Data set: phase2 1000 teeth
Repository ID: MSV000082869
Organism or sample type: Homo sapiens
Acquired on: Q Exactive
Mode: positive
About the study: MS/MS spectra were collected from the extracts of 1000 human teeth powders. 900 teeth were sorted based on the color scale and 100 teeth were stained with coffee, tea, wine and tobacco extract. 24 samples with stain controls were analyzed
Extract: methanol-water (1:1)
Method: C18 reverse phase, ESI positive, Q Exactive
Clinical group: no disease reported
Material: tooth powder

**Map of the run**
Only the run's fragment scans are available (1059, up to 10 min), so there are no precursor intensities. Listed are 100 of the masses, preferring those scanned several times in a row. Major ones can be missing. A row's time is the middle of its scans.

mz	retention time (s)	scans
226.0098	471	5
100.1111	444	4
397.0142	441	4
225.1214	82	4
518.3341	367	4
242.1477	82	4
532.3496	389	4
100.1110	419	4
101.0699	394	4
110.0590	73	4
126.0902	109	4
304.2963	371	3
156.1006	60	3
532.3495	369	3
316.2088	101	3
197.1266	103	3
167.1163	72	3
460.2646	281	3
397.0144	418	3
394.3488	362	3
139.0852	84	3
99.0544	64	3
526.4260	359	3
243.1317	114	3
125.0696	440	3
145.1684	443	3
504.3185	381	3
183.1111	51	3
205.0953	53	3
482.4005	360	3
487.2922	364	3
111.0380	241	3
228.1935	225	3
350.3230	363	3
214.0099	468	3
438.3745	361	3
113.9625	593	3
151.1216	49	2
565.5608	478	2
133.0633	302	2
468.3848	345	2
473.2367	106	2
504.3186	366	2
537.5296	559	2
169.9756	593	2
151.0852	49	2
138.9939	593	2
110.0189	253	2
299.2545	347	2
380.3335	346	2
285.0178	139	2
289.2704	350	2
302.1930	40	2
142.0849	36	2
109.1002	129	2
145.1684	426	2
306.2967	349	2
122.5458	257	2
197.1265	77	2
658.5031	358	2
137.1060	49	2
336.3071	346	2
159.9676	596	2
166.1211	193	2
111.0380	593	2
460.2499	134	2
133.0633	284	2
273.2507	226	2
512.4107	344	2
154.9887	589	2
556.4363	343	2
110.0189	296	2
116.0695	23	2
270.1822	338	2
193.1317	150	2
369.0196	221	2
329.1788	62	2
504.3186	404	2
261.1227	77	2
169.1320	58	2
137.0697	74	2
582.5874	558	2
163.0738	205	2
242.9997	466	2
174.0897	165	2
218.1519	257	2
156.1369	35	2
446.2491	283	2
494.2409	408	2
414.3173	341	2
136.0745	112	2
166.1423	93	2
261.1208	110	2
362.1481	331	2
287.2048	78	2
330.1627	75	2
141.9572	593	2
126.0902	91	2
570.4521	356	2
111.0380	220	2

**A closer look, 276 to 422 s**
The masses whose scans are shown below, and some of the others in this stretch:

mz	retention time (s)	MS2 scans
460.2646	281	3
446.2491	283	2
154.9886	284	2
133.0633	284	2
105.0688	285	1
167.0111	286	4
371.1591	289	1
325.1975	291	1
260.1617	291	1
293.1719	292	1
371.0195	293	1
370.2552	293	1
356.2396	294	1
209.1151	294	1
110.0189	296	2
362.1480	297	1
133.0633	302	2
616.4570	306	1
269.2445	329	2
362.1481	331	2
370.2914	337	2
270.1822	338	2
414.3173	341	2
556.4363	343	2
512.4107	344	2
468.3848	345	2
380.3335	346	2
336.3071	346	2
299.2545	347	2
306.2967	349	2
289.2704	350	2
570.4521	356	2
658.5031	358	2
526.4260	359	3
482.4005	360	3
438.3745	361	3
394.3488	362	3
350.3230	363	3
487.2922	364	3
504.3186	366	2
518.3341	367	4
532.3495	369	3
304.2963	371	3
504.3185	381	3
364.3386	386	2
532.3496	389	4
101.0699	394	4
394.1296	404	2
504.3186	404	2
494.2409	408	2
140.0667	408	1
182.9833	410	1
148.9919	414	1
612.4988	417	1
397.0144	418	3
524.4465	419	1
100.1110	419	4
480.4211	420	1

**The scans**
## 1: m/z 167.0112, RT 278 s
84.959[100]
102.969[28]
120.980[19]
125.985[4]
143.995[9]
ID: Reads as inorganic or metal-containing ion.

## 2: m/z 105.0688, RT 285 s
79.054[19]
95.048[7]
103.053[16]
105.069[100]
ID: Composition C8H9+; not identified further.

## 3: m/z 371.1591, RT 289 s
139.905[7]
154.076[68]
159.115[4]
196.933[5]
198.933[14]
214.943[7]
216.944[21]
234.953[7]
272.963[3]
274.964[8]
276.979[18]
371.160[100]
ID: Reads as siloxane background ion. This scan alone may not settle the call.

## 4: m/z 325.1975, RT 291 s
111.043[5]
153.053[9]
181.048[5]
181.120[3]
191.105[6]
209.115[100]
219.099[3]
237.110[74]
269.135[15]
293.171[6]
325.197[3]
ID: C18H29O5+; most likely C18H28O5 as [M+H]+. No structure assigned.
Fragment ions: 325.197 C18H29O5+ (precursor); 293.171 C17H25O4+ (CH4O lost); 269.135 C14H21O5+ (C4H8 lost); 237.110 C13H17O4+ (C5H12O lost); 209.115 C12H17O3+; 191.105 C12H15O2+; 181.048 C9H9O4+; 153.053 C8H9O3+; 111.043 C6H7O2+

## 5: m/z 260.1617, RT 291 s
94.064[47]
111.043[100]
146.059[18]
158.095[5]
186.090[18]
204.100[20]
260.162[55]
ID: C16H22NO2+; most likely C16H21NO2 as [M+H]+. No structure assigned. Class: Benzene and substituted derivatives.
Fragment ions: 260.162 C16H22NO2+ (precursor); 204.100 C12H14NO2+ (C4H8 lost); 186.090 C12H12NO+ (C4H10O lost); 158.095 C11H12N+; 146.059 C9H8NO+; 111.043 C6H7O2+; 94.064 C6H8N+

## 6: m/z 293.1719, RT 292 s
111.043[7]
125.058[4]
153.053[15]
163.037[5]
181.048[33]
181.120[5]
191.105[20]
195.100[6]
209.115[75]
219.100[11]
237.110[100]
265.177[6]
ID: C17H25O4+; most likely C17H24O4 as [M+H]+. No structure assigned.
Fragment ions: 265.177 C16H25O3+ (CO lost); 237.110 C13H17O4+ (C4H8 lost); 219.100 C13H15O3+ (C4H10O lost); 209.115 C12H17O3+ (C5H8O lost); 195.100 C11H15O3+ (C6H10O lost); 191.105 C12H15O2+; 181.120 C11H17O2+; 181.048 C9H9O4+; 163.037 C9H7O3+; 153.053 C8H9O3+; 111.043 C6H7O2+

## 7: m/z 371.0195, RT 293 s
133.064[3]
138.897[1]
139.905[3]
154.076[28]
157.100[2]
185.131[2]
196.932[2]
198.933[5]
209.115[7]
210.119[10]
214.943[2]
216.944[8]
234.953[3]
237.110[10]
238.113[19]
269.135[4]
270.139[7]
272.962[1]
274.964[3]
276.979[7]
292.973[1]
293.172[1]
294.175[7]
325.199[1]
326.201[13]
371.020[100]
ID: Reads as inorganic or metal-containing ion. This scan alone may not settle the call.

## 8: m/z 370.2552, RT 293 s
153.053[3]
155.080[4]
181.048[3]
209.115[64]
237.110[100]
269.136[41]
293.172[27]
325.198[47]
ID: Ion formula probably C20H36NO5+.
Fragment ions: 325.198 C18H29O5+ (C2H7N lost); 293.172 C17H25O4+; 269.136 C14H21O5+; 209.115 C12H17O3+

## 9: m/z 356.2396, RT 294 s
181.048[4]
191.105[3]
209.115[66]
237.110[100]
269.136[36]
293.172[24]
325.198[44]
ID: C19H34NO5+; most likely C19H30O5 as [M+NH4]+. No structure assigned. This scan alone may not settle the call.
Fragment ions: 325.198 C18H29O5+ (CH5N lost); 293.172 C17H25O4+; 269.136 C14H21O5+ (C5H13N lost); 209.115 C12H17O3+

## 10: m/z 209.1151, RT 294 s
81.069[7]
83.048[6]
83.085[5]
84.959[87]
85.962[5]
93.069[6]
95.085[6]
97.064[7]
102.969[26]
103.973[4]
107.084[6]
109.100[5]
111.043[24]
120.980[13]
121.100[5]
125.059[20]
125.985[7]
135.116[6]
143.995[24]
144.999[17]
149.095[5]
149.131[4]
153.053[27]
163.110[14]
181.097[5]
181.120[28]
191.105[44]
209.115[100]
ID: Composition C12H17O3+; not identified further.

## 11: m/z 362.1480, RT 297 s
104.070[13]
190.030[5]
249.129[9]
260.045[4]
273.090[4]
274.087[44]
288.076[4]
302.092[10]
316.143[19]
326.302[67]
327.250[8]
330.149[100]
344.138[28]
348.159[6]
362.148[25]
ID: Composition C20H25ClNO3+; not identified further. This scan alone may not settle the call. Some main peaks are unassigned, so the spectrum may be mixed.

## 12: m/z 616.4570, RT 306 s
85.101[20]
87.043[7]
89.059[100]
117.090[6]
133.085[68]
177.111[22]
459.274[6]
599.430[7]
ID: [M+NH4]+ of C30H62O11; a weak lead is CCCCCCCCCCOCCOCCOCCOCCOCCOCCOCCOCCOCCOCCO or something close to it. Class: Organooxygen compounds.
Fragment ions: 599.430 C30H63O11+ (NH3 lost); 459.274 C20H43O11+; 177.111 C8H17O4+; 133.085 C6H13O3+; 117.090 C6H13O2+; 89.059 C4H9O2+; 87.043 C4H7O2+; 85.101 C6H13+

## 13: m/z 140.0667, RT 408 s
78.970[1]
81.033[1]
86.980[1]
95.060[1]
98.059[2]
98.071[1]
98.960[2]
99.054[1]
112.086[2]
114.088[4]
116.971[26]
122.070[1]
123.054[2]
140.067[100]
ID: Reads as inorganic or metal-containing ion. This scan alone may not settle the call.

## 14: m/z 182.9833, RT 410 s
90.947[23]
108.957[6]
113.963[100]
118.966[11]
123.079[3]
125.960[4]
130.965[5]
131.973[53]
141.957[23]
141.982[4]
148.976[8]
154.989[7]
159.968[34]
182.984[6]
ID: Reads as inorganic or metal-containing ion.

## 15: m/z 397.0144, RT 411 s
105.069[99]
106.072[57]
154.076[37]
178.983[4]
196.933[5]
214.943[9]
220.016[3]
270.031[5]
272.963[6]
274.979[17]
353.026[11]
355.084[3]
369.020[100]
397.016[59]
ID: Precursor loses CO to 369.020, CO2 to 353.026. Low-mass fragments fit 105.069 C8H9+. Tentative formulas, best first: C19H14BrN2O3+ 0.28. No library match.

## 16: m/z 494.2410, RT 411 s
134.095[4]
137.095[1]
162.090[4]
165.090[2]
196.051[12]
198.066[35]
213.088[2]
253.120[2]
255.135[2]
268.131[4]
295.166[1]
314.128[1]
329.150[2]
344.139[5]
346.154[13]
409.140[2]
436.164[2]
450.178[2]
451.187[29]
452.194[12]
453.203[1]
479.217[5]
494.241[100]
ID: Precursor loses C3H6 to 452.194. Tentative formulas, best first: C29H37NO4P+ 0.76; C30H37ClNO3+ 0.10. The first would be C29H36NO4P as [M+H]+. Assuming C29H37NO4P+: peaks explained: 452.194 C26H31NO4P+, 450.178 C26H29NO4P+, 436.164 C25H27NO4P+, 346.154 C19H25NO3P+, 162.090 C10H12NO+, 134.095 C9H12N+. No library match.

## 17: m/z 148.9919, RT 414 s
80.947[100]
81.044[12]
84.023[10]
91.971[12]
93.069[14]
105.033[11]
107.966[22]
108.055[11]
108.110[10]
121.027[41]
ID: Reads as inorganic or metal-containing ion.

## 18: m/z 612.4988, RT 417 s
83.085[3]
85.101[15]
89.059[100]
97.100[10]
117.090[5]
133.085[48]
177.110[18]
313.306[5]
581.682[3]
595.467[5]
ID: [M+NH4]+ of C32H66O9; a weak lead is CCCCCCCCCCCCCCCCOCCOCCOCCOCCOCCOCCOCCOCCO or something close to it. Class: Organooxygen compounds.
Fragment ions: 117.090 C6H13O2+; 97.100 C7H13+; 85.101 C6H13+

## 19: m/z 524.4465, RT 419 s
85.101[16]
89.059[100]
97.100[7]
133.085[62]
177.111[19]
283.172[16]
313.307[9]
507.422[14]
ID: [M+NH4]+ of C28H58O7; a weak lead is CCCCCCCCCCCCCCCCOCCOCCOCCOCCOCCOCCO or something close to it. Class: Organooxygen compounds.
Fragment ions: 507.422 C28H59O7+ (NH3 lost); 283.172 C12H27O7+; 97.100 C7H13+; 85.101 C6H13+

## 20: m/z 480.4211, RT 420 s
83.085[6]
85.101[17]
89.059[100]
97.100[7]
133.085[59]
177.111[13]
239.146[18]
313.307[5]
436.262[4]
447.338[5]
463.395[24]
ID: [M+NH4]+ of C26H54O6; a weak lead is 2-[2-[2-[2-(2-hexadecoxyethoxy)ethoxy]ethoxy]ethoxy]ethanol, CCCCCCCCCCCCCCCCOCCOCCOCCOCCOCCO or something close to it. Class: Organooxygen compounds.
Fragment ions: 463.395 C26H55O6+ (NH3 lost); 239.146 C10H23O6+; 97.100 C7H13+; 85.101 C6H13+; 83.085 C6H11+

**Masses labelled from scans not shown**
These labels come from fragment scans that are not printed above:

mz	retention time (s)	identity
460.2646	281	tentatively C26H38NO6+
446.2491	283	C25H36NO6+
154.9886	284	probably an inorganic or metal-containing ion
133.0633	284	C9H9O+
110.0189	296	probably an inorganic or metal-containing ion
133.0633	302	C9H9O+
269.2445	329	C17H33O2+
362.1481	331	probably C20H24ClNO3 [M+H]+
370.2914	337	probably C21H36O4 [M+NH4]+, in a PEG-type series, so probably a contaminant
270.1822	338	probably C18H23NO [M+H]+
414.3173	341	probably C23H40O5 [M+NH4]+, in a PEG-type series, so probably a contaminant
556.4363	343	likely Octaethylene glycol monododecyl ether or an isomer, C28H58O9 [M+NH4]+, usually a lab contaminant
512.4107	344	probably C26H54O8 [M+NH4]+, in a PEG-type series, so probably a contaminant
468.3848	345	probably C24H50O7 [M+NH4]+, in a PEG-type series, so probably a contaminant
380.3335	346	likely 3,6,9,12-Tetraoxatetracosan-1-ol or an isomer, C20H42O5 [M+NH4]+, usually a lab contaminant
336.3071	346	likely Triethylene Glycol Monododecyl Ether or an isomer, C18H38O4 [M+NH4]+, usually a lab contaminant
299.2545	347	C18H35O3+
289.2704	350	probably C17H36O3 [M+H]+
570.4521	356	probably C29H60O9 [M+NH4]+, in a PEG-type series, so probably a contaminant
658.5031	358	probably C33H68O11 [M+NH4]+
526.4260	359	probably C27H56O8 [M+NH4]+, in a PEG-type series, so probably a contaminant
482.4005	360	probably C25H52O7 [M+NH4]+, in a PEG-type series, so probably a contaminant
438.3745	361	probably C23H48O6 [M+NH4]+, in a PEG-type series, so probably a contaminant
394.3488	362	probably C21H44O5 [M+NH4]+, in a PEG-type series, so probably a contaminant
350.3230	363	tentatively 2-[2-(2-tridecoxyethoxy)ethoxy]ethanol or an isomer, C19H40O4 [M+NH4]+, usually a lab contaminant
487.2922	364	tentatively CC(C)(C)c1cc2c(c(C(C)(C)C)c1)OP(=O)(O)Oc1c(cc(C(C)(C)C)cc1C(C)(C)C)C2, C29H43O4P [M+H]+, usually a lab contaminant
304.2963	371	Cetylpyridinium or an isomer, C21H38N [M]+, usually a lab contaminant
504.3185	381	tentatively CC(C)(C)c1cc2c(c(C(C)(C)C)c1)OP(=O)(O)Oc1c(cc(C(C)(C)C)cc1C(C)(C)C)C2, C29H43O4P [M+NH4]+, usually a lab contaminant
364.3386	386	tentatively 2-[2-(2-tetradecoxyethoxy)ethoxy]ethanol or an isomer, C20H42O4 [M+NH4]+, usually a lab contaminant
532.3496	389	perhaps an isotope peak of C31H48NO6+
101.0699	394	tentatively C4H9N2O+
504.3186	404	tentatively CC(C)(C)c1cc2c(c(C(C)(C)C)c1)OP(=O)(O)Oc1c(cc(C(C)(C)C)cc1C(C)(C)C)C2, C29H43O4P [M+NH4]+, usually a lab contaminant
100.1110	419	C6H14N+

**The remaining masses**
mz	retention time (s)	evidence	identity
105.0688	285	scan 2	probably C8H9+
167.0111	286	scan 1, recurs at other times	probably an inorganic or metal-containing ion (perhaps background, or a peak's tail)
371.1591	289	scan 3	probably a siloxane background ion
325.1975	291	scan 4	probably C18H28O5 [M+H]+
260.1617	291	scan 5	probably C16H21NO2 [M+H]+
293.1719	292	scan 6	probably C17H24O4 [M+H]+
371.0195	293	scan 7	probably an inorganic or metal-containing ion
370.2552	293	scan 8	tentatively C20H36NO5+
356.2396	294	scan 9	probably C19H30O5 [M+NH4]+
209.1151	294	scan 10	probably C12H17O3+
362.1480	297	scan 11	probably C20H25ClNO3+ (the spectrum may be mixed)
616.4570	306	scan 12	tentatively CCCCCCCCCCOCCOCCOCCOCCOCCOCCOCCOCCOCCOCCO or an isomer, C30H62O11 [M+NH4]+, usually a lab contaminant
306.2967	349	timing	probably [M+NH4]+ of the molecule that gives 289.2704 (C17H36O3)
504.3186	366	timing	probably [M+NH4]+ of the molecule that gives 487.2922 (C29H43O4P), usually a lab contaminant
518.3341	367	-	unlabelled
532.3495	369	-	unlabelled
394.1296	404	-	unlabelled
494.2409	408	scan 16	unlabelled
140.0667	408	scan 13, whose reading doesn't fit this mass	unlabelled
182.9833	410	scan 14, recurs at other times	probably an inorganic or metal-containing ion (perhaps background, or a peak's tail)
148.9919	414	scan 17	probably an inorganic or metal-containing ion
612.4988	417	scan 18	tentatively CCCCCCCCCCCCCCCCOCCOCCOCCOCCOCCOCCOCCOCCO or an isomer, C32H66O9 [M+NH4]+, usually a lab contaminant
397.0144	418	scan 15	unlabelled
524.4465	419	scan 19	tentatively CCCCCCCCCCCCCCCCOCCOCCOCCOCCOCCOCCO or an isomer, C28H58O7 [M+NH4]+, usually a lab contaminant
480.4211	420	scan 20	tentatively 2-[2-[2-[2-(2-hexadecoxyethoxy)ethoxy]ethoxy]ethoxy]ethanol or an isomer, C26H54O6 [M+NH4]+, usually a lab contaminant

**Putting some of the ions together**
- At 350 s, 2 masses probably come from one molecule, C17H36O3: 289.2704 [M+H]+ and 306.2967 [M+NH4]+.
- At 364 s, 2 masses probably come from one molecule, tentatively CC(C)(C)c1cc2c(c(C(C)(C)C)c1)OP(=O)(O)Oc1c(cc(C(C)(C)C)cc1C(C)(C)C)C2 (C29H43O4P), usually a lab contaminant: 487.2922 [M+H]+ and 504.3186 [M+NH4]+.